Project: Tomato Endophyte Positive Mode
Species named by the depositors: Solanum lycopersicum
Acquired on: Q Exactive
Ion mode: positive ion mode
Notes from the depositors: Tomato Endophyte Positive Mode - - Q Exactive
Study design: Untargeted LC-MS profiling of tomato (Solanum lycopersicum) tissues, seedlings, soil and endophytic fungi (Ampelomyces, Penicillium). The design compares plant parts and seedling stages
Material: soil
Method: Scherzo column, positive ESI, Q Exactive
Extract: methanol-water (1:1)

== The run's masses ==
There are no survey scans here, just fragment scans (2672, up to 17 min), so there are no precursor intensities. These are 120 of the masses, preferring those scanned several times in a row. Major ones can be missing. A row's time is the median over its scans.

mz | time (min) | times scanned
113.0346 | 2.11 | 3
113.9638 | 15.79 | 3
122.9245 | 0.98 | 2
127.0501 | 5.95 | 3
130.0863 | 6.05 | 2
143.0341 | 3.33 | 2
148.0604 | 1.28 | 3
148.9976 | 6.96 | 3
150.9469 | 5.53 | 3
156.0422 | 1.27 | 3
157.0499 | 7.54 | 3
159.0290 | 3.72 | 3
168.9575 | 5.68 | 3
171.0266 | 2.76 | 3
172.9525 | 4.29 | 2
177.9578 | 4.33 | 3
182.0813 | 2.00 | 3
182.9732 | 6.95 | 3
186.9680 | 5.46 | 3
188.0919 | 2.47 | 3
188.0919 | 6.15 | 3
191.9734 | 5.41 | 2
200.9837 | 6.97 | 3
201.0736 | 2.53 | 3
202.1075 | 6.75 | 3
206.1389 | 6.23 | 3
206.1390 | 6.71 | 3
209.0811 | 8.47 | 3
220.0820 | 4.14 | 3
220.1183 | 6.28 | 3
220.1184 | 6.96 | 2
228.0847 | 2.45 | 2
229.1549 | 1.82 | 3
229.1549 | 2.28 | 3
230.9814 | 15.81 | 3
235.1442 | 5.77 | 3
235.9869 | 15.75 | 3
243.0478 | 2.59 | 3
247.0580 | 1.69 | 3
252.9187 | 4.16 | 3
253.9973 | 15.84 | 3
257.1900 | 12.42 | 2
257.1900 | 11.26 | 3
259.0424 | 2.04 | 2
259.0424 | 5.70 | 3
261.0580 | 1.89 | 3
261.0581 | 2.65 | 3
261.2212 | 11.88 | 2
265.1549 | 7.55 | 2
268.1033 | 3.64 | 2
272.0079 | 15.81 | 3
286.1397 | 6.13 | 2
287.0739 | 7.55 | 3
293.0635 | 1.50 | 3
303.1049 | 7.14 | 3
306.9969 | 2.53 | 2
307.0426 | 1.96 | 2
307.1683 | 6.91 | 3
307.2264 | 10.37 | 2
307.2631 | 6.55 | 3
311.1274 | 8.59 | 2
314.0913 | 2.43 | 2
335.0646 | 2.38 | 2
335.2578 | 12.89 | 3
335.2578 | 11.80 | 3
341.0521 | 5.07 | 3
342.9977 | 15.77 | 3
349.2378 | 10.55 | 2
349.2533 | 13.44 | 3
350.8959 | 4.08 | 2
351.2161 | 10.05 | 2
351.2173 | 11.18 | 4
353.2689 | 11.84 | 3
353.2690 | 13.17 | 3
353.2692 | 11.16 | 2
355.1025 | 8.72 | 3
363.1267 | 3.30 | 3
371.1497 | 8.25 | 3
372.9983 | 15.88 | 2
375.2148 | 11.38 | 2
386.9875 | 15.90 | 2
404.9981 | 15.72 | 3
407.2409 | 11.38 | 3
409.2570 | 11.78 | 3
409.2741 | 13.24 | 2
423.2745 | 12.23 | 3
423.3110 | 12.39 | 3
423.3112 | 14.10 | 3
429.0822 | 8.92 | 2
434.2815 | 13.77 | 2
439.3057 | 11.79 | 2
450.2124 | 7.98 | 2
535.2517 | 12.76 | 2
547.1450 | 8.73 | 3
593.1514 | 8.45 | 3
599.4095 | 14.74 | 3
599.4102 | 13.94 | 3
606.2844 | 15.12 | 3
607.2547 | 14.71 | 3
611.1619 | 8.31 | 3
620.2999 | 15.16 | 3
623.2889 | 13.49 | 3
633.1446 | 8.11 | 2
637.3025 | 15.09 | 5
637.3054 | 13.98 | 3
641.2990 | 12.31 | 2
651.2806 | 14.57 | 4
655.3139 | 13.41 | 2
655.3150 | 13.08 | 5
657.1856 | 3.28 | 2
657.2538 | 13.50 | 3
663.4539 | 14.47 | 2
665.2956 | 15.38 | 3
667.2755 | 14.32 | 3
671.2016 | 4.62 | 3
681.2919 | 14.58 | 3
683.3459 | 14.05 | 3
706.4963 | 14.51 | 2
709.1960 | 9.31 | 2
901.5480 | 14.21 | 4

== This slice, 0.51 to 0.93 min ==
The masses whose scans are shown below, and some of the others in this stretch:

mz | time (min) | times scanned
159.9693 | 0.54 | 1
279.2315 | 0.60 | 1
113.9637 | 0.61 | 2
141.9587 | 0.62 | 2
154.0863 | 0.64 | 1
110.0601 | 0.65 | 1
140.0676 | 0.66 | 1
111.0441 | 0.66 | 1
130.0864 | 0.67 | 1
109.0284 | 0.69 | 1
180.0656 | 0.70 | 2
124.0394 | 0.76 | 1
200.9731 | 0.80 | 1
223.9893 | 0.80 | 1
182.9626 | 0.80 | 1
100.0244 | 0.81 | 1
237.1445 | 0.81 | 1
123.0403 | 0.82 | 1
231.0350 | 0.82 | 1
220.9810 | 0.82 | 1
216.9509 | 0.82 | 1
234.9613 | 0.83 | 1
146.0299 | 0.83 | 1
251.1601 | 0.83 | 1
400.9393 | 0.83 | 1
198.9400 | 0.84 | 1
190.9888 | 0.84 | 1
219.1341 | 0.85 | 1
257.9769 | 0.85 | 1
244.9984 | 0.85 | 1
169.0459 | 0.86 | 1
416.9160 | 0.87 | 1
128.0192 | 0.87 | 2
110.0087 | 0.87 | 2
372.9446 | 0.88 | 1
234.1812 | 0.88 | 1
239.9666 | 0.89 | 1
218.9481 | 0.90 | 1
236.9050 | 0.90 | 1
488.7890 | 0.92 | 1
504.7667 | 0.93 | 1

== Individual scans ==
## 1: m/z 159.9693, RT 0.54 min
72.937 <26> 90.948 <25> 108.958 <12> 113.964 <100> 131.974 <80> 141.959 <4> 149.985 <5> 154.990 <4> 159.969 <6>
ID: Reads as inorganic or metal-containing ion. (p = 0.80)

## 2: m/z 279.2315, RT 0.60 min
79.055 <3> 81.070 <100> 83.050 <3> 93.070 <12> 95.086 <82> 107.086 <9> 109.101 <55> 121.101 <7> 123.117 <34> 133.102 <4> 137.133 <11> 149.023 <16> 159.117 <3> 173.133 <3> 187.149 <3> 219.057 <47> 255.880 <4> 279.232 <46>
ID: Composition C18H31O2+; not identified further. (p = 1.00). Likely class: Fatty Acyls.
Peaks: 81.070 = C6H9+; 93.070 = C7H9+; 95.086 = C7H11+; 107.086 = C8H11+; 109.101 = C8H13+; 121.101 = C9H13+; 123.117 = C9H15+; 137.133 = C10H17+; 279.232 = C18H31O2+ precursor

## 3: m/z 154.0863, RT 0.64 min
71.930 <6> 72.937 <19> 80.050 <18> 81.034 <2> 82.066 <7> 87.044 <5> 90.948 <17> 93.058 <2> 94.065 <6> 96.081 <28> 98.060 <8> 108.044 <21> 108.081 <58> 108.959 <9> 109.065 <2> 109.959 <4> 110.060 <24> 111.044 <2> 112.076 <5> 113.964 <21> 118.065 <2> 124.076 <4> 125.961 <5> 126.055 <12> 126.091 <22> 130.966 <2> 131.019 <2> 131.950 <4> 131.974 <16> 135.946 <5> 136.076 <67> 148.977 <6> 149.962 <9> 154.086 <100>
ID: Composition C8H12NO2+; not identified further. (p = 1.00).
Peaks: 80.050 = C5H6N+; 82.066 = C5H8N+; 87.044 = C4H7O2+; 94.065 = C6H8N+; 96.081 = C6H10N+; 98.060 = C5H8NO+; 108.044 = C6H6NO+; 108.081 = C7H10N+; 110.060 = C6H8NO+; 112.076 = C6H10NO+; 124.076 = C7H10NO+; 126.055 = C6H8NO2+; 126.091 = C7H12NO+; 136.076 = C8H10NO+; 154.086 = C8H12NO2+ precursor

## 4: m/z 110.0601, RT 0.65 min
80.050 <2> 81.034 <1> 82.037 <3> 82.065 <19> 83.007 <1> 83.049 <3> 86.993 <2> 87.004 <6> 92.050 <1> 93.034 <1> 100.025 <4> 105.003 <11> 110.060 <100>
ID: Composition C6H8NO+; not identified further. (p = 0.99).
Peaks: 80.050 = C5H6N+; 81.034 = C5H5O+; 82.065 = C5H8N+; 83.049 = C5H7O+; 92.050 = C6H6N+; 93.034 = C6H5O+; 110.060 = C6H8NO+ precursor

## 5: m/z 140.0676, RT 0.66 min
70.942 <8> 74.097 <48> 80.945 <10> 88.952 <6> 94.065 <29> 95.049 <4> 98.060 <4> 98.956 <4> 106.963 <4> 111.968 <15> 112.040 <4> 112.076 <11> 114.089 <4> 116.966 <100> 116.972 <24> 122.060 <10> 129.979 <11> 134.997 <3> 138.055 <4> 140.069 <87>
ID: Reads as inorganic or metal-containing ion. This scan alone may not settle the call. (p = 0.75)

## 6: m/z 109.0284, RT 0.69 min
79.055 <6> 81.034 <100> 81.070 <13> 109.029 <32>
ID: Composition C6H5O2+; not identified further. (p = 1.00).
Peaks: 81.034 = C5H5O+; 109.029 = C6H5O2+ precursor
Ranked candidates: 1,4-benzoquinone, O=C1C=CC(=O)C=C1 as [M+H]+ (23%); 1,2-Benzoquinone, O=C1C=CC=CC1=O as [M+H]+ (15%); 5-Hydroxymethyl-2-furancarboxaldehyde, O=Cc1ccc(CO)o1 as [M+H-H2O]+ (14%); Pyrogallol, Oc1cccc(O)c1O as [M+H-H2O]+ (4%); Hydroxyquinol, Oc1ccc(O)c(O)c1 as [M+H-H2O]+ (3%); other (41%)

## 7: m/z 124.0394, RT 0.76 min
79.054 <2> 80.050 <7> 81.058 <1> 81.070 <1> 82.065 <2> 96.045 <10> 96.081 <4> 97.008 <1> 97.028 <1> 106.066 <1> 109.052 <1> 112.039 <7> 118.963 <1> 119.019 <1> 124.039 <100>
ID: Composition C6H6NO2+; not identified further. Possibly formed in the source. (p = 0.92).
Peaks: 80.050 = C5H6N+; 96.045 = C5H6NO+; 97.028 = C5H5O2+; 124.039 = C6H6NO2+ precursor

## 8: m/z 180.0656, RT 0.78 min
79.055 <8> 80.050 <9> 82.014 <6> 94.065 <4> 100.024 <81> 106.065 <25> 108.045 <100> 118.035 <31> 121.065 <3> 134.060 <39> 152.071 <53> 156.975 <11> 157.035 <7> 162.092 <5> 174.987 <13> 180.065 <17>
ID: Composition C9H10NO3+; not identified further. (p = 1.00).
Peaks: 79.055 = C6H7+; 80.050 = C5H6N+; 106.065 = C7H8N+; 108.045 = C6H6NO+; 134.060 = C8H8NO+; 152.071 = C8H10NO2+; 180.065 = C9H10NO3+ precursor

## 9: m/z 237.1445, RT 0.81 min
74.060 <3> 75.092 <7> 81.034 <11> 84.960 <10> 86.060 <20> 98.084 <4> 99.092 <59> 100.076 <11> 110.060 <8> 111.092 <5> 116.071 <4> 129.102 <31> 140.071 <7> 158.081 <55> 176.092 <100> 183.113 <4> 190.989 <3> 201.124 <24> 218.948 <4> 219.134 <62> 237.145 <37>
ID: C9H21N2O5+; most likely C9H20N2O5 as [M+H]+. No structure assigned. (p = 0.99). Likely class: Organooxygen compounds.
Peaks: 75.092 = C3H11N2+; 81.034 = C5H5O+; 86.060 = C4H8NO+; 99.092 = C5H11N2+; 100.076 = C5H10NO+; 110.060 = C6H8NO+; 111.092 = C6H11N2+; 116.071 = C5H10NO2+; 129.102 = C6H13N2O+; 140.071 = C7H10NO2+; 158.081 = C7H12NO3+; 176.092 = C7H14NO4+; 201.124 = C9H17N2O3+; 219.134 = C9H19N2O4+; 237.145 = C9H21N2O5+ precursor

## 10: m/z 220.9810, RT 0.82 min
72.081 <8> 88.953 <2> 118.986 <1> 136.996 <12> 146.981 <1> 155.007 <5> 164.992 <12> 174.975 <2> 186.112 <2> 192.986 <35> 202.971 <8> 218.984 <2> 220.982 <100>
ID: Reads as inorganic or metal-containing ion. (p = 0.80)

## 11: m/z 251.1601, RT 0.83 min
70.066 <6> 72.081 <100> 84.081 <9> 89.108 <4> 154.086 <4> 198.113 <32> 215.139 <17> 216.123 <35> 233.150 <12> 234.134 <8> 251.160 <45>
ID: C10H23N2O5+; most likely C10H22N2O5 as [M+H]+. No structure assigned. (p = 1.00). Likely class: Organooxygen compounds.
Peaks: 70.066 = C4H8N+; 72.081 = C4H10N+; 84.081 = C5H10N+; 154.086 = C8H12NO2+; 198.113 = C10H16NO3+; 215.139 = C10H19N2O3+; 216.123 = C10H18NO4+; 233.150 = C10H21N2O4+; 234.134 = C10H20NO5+; 251.160 = C10H23N2O5+ precursor
Ranked candidates for C10H22N2O5 [M+H]+: NCCCCNCC(=O)C(O)C(O)C(O)CO (in silico) (5%); NCCCCNC1C(O)OC(CO)C(O)C1O (in silico) (4%); NCCCCNCC1(O)OC(CO)C(O)C1O (in silico) (4%); NCCCCNC(C=O)C(O)C(O)C(O)CO (in silico) (3%); other (84%)

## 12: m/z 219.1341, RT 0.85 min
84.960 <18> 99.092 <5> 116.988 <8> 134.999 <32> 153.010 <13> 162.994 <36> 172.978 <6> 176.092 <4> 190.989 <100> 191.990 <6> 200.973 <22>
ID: Appears at about the same time as scan 9, and together they fit one molecule, C9H20N2O5, as [M+H]+ there and [M+H-H2O]+ here. The ion is then C9H19N2O4+.

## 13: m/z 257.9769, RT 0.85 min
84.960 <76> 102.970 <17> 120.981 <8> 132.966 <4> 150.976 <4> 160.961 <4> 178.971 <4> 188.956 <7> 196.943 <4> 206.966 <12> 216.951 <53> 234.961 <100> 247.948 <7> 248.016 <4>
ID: Reads as inorganic or metal-containing ion. (p = 0.80)

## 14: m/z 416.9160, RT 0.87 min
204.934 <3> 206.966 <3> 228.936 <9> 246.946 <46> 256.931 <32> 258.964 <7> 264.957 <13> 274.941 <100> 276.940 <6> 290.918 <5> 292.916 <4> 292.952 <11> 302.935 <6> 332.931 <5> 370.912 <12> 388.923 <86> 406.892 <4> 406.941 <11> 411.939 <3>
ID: Reads as inorganic or metal-containing ion. (p = 0.80)

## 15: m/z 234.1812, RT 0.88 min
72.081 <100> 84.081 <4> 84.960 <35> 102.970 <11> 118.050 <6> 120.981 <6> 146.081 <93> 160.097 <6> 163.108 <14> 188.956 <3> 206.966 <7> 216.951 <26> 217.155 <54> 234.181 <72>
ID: C10H24N3O3+; most likely C10H23N3O3 as [M+H]+. No structure assigned. (p = 0.98). Likely class: Carboximidic acids and derivatives.
Peaks: 72.081 = C4H10N+; 118.050 = C4H8NO3+; 146.081 = C6H12NO3+; 160.097 = C7H14NO3+; 163.108 = C6H15N2O3+; 217.155 = C10H21N2O3+; 234.181 = C10H24N3O3+ precursor
Ranked candidates for C10H23N3O3 [M+H]+: NCCCCNCCCNC(=O)C(O)CO (in silico) (10%); NCCCNCCCCNC(=O)C(O)CO (in silico) (7%); other (83%)

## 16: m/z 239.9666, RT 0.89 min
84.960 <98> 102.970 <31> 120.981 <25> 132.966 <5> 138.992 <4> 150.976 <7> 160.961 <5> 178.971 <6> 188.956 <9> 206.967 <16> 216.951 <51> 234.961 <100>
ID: Reads as inorganic or metal-containing ion. (p = 0.80)

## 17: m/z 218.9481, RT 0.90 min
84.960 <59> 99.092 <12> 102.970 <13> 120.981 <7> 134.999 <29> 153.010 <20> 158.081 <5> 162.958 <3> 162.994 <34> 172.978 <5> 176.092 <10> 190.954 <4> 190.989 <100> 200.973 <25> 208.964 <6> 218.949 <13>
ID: Reads as inorganic or metal-containing ion. This scan alone may not settle the call. (p = 0.78)

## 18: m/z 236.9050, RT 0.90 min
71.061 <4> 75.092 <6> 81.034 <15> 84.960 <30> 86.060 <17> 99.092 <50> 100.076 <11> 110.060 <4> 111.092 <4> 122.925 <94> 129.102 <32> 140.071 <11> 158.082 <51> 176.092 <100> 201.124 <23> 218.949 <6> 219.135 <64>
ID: Reads as inorganic or metal-containing ion. This scan alone may not settle the call. (p = 0.78)

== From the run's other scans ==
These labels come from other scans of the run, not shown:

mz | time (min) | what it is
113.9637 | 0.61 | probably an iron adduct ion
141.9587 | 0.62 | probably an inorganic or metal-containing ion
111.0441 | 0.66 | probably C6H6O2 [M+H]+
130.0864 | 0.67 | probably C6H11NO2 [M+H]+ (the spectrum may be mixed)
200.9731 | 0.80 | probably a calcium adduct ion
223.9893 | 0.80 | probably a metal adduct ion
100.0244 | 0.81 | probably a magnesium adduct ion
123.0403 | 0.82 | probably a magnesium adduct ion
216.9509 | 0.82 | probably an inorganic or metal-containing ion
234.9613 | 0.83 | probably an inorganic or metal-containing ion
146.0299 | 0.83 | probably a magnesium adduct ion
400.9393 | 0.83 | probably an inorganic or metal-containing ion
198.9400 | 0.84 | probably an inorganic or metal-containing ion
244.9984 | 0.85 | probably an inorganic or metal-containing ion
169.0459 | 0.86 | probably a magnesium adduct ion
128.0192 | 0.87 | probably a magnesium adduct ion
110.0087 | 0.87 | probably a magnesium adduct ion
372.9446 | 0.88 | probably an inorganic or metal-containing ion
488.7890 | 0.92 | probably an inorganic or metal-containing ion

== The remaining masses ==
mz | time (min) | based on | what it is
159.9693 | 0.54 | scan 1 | probably an inorganic or metal-containing ion
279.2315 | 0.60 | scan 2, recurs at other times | C18H31O2+ (perhaps background, or a peak's tail)
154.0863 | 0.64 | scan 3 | C8H12NO2+
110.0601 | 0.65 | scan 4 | C6H8NO+
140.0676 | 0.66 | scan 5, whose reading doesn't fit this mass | unassigned
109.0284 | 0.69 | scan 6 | C6H5O2+
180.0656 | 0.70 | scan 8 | C9H10NO3+
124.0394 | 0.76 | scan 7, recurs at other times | probably C6H6NO2+ (perhaps background, or a peak's tail)
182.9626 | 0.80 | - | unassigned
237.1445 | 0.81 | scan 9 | probably C9H20N2O5 [M+H]+
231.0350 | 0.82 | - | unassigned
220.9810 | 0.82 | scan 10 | probably an inorganic or metal-containing ion
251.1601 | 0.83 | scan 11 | probably C10H22N2O5 [M+H]+
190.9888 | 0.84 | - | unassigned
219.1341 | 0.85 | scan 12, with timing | probably [M+H-H2O]+ of the molecule that gives 237.1445 (C9H20N2O5)
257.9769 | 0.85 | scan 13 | probably an inorganic or metal-containing ion
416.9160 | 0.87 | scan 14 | probably an inorganic or metal-containing ion
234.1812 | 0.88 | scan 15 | probably C10H23N3O3 [M+H]+
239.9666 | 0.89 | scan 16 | probably an inorganic or metal-containing ion
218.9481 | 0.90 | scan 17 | probably an inorganic or metal-containing ion
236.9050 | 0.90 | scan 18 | probably an inorganic or metal-containing ion
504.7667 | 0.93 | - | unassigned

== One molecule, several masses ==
- At 0.81 min, 2 masses probably come from one molecule, C9H20N2O5: 237.1445 [M+H]+ and 219.1341 [M+H-H2O]+.